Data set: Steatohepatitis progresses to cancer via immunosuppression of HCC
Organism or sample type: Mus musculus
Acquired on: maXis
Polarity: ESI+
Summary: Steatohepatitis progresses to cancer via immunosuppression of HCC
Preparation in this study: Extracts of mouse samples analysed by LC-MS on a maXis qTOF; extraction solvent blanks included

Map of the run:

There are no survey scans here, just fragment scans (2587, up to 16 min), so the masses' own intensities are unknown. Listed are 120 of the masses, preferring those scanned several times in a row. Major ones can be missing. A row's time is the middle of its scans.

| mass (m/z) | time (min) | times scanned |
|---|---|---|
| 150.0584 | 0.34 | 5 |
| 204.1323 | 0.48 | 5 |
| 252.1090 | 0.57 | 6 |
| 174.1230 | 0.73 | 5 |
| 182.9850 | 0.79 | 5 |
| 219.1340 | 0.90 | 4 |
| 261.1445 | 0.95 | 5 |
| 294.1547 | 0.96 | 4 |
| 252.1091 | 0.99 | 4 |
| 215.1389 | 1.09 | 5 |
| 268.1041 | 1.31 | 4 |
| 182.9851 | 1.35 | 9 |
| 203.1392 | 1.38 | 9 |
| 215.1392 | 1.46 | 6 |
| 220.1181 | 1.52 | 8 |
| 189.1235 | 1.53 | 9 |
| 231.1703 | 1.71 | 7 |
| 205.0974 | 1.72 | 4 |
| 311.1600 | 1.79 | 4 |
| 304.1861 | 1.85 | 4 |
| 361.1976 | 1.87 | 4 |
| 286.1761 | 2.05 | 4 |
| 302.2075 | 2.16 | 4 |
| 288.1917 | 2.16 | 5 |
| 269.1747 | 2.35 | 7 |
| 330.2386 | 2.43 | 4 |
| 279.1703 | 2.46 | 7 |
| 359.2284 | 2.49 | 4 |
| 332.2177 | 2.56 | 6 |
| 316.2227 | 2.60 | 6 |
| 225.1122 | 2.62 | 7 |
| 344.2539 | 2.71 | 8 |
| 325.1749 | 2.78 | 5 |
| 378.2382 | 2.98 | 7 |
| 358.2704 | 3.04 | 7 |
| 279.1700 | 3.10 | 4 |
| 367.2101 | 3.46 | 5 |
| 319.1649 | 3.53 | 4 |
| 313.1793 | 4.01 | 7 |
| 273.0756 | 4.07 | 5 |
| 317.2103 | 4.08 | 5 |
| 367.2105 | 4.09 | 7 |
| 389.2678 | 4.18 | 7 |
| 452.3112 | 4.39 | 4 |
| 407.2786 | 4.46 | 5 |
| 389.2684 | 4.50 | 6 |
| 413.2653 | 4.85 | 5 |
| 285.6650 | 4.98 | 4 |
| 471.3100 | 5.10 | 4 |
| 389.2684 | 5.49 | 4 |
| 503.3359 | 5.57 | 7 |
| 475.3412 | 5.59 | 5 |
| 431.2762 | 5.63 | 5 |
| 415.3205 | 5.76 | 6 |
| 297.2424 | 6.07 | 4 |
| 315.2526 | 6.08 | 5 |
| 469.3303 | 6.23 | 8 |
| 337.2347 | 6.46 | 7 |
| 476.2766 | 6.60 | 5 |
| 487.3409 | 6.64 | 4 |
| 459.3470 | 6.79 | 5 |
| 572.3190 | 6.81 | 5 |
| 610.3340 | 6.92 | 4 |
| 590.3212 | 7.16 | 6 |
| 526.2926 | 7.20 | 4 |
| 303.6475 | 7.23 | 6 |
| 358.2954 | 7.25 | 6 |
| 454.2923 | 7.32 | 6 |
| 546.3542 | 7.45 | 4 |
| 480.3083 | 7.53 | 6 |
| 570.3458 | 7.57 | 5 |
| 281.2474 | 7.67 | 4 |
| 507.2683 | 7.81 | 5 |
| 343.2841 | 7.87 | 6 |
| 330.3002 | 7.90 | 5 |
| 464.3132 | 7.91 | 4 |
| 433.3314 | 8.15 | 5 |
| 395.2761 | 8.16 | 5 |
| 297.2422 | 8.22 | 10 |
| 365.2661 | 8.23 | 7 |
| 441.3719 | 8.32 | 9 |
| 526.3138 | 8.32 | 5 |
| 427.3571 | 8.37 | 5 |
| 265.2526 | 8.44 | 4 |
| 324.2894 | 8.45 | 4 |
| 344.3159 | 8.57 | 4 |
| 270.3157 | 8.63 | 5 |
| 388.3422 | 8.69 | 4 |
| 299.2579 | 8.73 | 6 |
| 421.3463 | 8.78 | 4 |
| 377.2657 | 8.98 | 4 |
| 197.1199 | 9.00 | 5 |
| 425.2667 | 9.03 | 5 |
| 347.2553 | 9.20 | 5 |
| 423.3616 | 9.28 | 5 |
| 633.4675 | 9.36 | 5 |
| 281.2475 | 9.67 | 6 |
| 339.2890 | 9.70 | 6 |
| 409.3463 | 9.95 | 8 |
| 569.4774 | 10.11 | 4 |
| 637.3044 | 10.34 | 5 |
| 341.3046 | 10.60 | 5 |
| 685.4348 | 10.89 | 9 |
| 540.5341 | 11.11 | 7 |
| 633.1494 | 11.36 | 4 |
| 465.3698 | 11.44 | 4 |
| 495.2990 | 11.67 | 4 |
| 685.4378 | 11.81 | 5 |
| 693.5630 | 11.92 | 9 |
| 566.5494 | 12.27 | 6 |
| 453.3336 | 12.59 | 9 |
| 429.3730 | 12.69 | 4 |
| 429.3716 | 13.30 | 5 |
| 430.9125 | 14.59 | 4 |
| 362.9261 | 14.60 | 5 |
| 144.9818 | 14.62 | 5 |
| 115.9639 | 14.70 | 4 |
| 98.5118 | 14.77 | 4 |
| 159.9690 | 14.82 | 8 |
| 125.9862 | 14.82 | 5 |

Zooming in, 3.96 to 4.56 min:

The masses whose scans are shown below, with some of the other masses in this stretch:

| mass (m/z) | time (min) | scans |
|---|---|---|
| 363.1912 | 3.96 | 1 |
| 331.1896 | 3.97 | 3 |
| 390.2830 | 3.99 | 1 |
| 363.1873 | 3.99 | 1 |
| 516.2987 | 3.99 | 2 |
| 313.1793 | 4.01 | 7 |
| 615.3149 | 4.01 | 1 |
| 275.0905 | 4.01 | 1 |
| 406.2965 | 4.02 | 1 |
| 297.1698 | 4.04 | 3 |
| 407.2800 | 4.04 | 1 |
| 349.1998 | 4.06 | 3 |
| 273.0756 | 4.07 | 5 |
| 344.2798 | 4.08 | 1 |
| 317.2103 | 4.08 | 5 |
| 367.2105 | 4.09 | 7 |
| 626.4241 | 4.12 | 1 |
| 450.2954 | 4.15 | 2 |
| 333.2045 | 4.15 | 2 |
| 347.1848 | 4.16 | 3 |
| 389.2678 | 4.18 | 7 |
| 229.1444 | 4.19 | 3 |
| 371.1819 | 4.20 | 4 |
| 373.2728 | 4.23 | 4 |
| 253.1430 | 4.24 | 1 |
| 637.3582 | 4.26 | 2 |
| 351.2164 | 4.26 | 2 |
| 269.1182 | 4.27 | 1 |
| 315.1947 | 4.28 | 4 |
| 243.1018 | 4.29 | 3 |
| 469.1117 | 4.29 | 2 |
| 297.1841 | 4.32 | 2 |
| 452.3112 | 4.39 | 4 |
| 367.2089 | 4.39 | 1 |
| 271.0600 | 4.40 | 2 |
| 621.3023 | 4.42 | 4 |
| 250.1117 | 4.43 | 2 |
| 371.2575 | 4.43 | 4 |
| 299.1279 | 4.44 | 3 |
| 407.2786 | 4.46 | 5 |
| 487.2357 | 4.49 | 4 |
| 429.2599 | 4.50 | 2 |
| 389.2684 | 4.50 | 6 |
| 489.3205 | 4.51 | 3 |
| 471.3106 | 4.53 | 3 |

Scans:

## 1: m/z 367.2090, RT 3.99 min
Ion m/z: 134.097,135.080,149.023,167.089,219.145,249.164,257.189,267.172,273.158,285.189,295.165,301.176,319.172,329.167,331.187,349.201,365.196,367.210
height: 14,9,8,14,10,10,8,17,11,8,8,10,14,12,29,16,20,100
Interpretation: Ion formula probably C18H32NaO6+.

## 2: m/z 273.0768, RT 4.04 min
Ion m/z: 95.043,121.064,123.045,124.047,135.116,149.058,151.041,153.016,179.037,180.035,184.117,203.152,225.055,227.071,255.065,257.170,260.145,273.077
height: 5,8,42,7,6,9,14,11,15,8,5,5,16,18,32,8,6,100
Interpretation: The ion is C15H13O5+. A better scan would help confirm this.

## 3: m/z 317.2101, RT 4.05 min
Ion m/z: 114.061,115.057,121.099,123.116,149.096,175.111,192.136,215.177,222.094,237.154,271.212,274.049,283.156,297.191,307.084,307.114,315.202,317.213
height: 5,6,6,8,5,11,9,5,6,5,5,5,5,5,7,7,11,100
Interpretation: Ion formula probably C20H29O3+. A better scan would help confirm this.

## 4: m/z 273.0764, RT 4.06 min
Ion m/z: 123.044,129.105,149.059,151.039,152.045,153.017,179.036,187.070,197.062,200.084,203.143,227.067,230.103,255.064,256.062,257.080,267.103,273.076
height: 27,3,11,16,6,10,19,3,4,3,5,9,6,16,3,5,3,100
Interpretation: The ion is C15H13O5+.

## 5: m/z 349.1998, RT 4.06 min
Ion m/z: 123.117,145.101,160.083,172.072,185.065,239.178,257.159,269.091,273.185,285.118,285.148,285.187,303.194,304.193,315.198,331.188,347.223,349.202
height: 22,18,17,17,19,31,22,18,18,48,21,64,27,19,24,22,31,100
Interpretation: Likely formula C20H28O5 ([M+H]+, ion C20H29O5+).

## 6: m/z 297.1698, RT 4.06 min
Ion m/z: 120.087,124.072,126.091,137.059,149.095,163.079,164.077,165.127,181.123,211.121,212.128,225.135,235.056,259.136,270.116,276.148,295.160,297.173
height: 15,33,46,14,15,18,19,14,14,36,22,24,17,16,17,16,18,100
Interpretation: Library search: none. No confident formula. Losses from the precursor: C5H8O4 to 165.127.

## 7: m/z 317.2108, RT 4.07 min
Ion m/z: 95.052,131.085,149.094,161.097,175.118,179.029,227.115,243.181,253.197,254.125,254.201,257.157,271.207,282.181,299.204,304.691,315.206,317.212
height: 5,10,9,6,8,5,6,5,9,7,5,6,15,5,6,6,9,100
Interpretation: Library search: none. No confident formula. Small ions: 131.085 C10H11+.

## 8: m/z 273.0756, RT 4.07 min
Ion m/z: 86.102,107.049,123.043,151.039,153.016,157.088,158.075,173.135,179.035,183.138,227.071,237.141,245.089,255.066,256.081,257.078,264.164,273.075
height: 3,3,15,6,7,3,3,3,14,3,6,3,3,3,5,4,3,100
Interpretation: The ion is C15H13O5+.

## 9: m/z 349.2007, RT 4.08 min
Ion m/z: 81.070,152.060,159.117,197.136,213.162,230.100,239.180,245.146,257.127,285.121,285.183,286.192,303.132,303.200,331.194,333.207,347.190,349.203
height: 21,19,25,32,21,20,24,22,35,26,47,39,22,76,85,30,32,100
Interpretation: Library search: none. No confident formula. Small ions: 159.117 C12H15+, 81.070 C6H9+.

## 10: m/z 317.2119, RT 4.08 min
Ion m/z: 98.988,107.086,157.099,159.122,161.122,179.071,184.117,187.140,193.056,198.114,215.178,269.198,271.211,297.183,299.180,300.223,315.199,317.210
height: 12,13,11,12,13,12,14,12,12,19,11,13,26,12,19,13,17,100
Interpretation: Ion formula probably C20H29O3+. A better scan would help confirm this. Much of the strong signal is not assigned to this ion.

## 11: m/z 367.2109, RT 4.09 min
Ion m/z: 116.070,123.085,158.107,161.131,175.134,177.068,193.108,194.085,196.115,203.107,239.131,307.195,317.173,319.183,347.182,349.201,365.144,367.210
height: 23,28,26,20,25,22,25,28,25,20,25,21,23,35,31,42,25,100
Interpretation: Ion formula probably C20H31O6+. Much of the strong signal is not assigned to this ion.

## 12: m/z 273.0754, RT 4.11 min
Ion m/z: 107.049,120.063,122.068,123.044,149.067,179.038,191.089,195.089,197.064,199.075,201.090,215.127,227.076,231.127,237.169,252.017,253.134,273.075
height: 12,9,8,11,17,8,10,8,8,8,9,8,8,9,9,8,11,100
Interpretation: Ion formula probably C15H13O5+.

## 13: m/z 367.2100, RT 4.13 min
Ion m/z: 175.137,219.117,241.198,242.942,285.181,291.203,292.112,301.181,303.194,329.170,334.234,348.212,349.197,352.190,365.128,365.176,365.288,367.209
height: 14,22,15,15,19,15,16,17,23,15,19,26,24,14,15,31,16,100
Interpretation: Ion formula probably C20H31O6+. A better scan would help confirm this.

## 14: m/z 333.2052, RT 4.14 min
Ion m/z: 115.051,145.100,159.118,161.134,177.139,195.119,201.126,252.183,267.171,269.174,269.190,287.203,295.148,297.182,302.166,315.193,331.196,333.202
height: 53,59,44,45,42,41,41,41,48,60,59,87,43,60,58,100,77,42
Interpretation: The ion is C20H29O4+.

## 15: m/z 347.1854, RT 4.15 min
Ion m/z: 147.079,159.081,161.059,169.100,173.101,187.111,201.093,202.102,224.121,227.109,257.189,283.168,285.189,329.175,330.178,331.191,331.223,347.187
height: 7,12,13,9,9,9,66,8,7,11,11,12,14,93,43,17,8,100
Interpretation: Likely formula C20H26O5 ([M+H]+, ion C20H27O5+).

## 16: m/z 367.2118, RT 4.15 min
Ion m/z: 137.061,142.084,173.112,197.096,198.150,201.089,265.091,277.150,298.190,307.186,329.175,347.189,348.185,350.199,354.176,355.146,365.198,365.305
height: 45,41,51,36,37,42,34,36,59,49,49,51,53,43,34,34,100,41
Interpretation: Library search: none. No confident formula.

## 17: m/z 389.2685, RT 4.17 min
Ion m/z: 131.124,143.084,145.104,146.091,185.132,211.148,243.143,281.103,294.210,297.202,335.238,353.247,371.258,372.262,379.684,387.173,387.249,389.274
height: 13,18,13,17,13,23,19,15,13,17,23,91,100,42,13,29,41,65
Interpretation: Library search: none. No confident formula. Losses from the precursor: H2O to 371.258, 2 H2O to 353.247, 3 H2O to 335.238.

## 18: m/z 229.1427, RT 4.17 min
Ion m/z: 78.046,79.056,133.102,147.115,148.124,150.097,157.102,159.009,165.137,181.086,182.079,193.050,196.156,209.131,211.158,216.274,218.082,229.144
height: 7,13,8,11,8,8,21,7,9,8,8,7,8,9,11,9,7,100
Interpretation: Ion formula probably C12H21O4+. A better scan would help confirm this.

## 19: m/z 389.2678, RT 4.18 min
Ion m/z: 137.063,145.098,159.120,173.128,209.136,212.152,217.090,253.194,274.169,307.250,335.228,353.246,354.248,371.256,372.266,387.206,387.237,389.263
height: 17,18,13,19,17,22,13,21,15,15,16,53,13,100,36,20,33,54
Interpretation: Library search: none. No confident formula. Losses from the precursor: H2O to 371.256, 2 H2O to 353.246.

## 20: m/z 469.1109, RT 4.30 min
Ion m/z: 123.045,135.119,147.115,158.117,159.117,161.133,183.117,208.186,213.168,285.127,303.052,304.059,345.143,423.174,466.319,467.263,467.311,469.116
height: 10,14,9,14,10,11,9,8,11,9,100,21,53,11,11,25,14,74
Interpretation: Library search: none. No confident formula. Small ions: 161.133 C12H17+, 159.117 C12H15+, 123.045 C7H7O2+.

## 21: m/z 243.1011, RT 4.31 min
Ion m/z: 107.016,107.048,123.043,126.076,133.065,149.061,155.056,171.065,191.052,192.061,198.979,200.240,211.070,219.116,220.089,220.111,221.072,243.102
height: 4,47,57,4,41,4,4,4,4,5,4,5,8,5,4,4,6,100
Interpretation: The ion is C15H15O3+.
Peak assignments: 123.043 = C7H7O2+ | 133.065 = C9H9O+ | 243.102 = precursor
Ranked candidates for C15H14O3 [M+H]+: Equol, Oc1ccc(C2COc3cc(O)ccc3C2)cc1 0.25 | 3-(3-hydroxyphenyl)-3,4-dihydro-2H-1-benzopyran-7-ol, Oc1cccc(C2COc3cc(O)ccc3C2)c1 0.05 | 4-[3-(2-hydroxyphenyl)prop-1-enyl]benzene-1,3-diol, Oc1ccc(C=CCc2ccccc2O)c(O)c1 0.03 | none of these 0.67

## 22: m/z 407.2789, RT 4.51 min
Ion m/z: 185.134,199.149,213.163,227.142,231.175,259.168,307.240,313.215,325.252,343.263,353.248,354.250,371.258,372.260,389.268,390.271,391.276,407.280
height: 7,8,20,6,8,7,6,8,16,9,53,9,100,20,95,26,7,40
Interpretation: The ion is C24H39O5+. Class: Steroids and steroid derivatives.
Peak assignments: 199.149 = C15H19+ | 213.163 = C16H21+ | 231.175 = C16H23O+ | 259.168 = C17H23O2+ | 313.215 = C21H29O2+ | 325.252 = C23H33O+ | 343.263 = C23H35O2+ (CH2O2 + H2O lost) | 353.248 = C24H33O2+ (3 H2O lost) | 371.258 = C24H35O3+ (2 H2O lost) | 389.268 = C24H37O4+ (H2O lost) | 407.280 = precursor

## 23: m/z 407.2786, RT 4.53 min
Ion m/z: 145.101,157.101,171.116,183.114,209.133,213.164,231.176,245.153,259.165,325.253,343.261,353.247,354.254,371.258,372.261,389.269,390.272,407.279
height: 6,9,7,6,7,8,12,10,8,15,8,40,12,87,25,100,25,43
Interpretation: The ion is C24H39O5+. Class: Steroids and steroid derivatives.
Peak assignments: 145.101 = C11H13+ | 157.101 = C12H13+ | 171.116 = C13H15+ | 209.133 = C16H17+ | 213.164 = C16H21+ | 245.153 = C16H21O2+ | 325.253 = C23H33O+ | 353.247 = C24H33O2+ (3 H2O lost) | 354.254 = C24H34O2+• | 371.258 = C24H35O3+ (2 H2O lost) | 389.269 = C24H37O4+ (H2O lost) | 407.279 = precursor

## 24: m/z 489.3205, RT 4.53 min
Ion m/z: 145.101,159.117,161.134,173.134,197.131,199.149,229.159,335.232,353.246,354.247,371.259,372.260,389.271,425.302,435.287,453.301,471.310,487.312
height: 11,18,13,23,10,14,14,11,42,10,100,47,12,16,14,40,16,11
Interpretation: The ion is C29H45O6+.
Peak assignments: 145.101 = C11H13+ | 159.117 = C12H15+ | 199.149 = C15H19+ | 229.159 = C16H21O+ | 353.246 = C24H33O2+ | 371.259 = C24H35O3+ | 435.287 = C29H39O3+ (3 H2O lost) | 453.301 = C29H41O4+ (2 H2O lost) | 471.310 = C29H43O5+ (H2O lost)

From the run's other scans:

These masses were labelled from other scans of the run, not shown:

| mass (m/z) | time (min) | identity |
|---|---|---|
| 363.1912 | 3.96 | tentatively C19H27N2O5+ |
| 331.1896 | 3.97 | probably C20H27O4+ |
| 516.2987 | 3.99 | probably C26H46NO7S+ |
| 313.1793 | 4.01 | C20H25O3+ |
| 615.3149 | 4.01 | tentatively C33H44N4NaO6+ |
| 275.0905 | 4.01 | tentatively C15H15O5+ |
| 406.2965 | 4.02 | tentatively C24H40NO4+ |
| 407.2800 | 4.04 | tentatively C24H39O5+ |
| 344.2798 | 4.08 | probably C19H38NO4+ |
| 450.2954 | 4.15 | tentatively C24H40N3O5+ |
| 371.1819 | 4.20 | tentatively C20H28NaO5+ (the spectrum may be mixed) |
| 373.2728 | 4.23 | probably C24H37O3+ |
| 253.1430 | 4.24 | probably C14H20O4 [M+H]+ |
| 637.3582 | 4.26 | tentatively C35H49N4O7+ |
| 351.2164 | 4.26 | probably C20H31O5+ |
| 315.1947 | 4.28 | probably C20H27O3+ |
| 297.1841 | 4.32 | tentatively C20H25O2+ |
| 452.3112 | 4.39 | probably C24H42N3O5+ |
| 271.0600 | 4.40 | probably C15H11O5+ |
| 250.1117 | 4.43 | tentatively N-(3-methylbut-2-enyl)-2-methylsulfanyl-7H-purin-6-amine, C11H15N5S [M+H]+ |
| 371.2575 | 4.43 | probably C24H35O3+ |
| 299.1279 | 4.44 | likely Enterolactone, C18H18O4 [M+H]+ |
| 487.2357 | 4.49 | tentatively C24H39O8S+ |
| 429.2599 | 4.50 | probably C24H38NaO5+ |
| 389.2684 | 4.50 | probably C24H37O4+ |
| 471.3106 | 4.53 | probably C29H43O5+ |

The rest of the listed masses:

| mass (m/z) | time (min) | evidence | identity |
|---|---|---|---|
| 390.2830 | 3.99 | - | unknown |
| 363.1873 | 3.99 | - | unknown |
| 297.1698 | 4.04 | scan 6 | unknown |
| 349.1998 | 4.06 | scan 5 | probably C20H28O5 [M+H]+ |
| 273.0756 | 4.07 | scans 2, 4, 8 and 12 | probably C15H13O5+ |
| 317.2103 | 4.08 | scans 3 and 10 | tentatively C20H29O3+ |
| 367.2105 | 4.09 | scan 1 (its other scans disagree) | tentatively C18H32NaO6+ |
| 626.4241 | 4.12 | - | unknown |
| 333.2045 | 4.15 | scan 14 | probably C20H29O4+ |
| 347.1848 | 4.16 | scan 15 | probably C20H26O5 [M+H]+ |
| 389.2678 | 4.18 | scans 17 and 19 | unknown |
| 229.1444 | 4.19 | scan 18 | tentatively C12H21O4+ |
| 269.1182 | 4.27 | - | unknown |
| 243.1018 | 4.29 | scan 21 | C15H15O3+ |
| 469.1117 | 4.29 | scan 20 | unknown |
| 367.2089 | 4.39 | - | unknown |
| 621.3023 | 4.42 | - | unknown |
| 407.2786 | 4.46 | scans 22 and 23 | C24H39O5+ |
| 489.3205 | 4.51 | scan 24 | C29H45O6+ |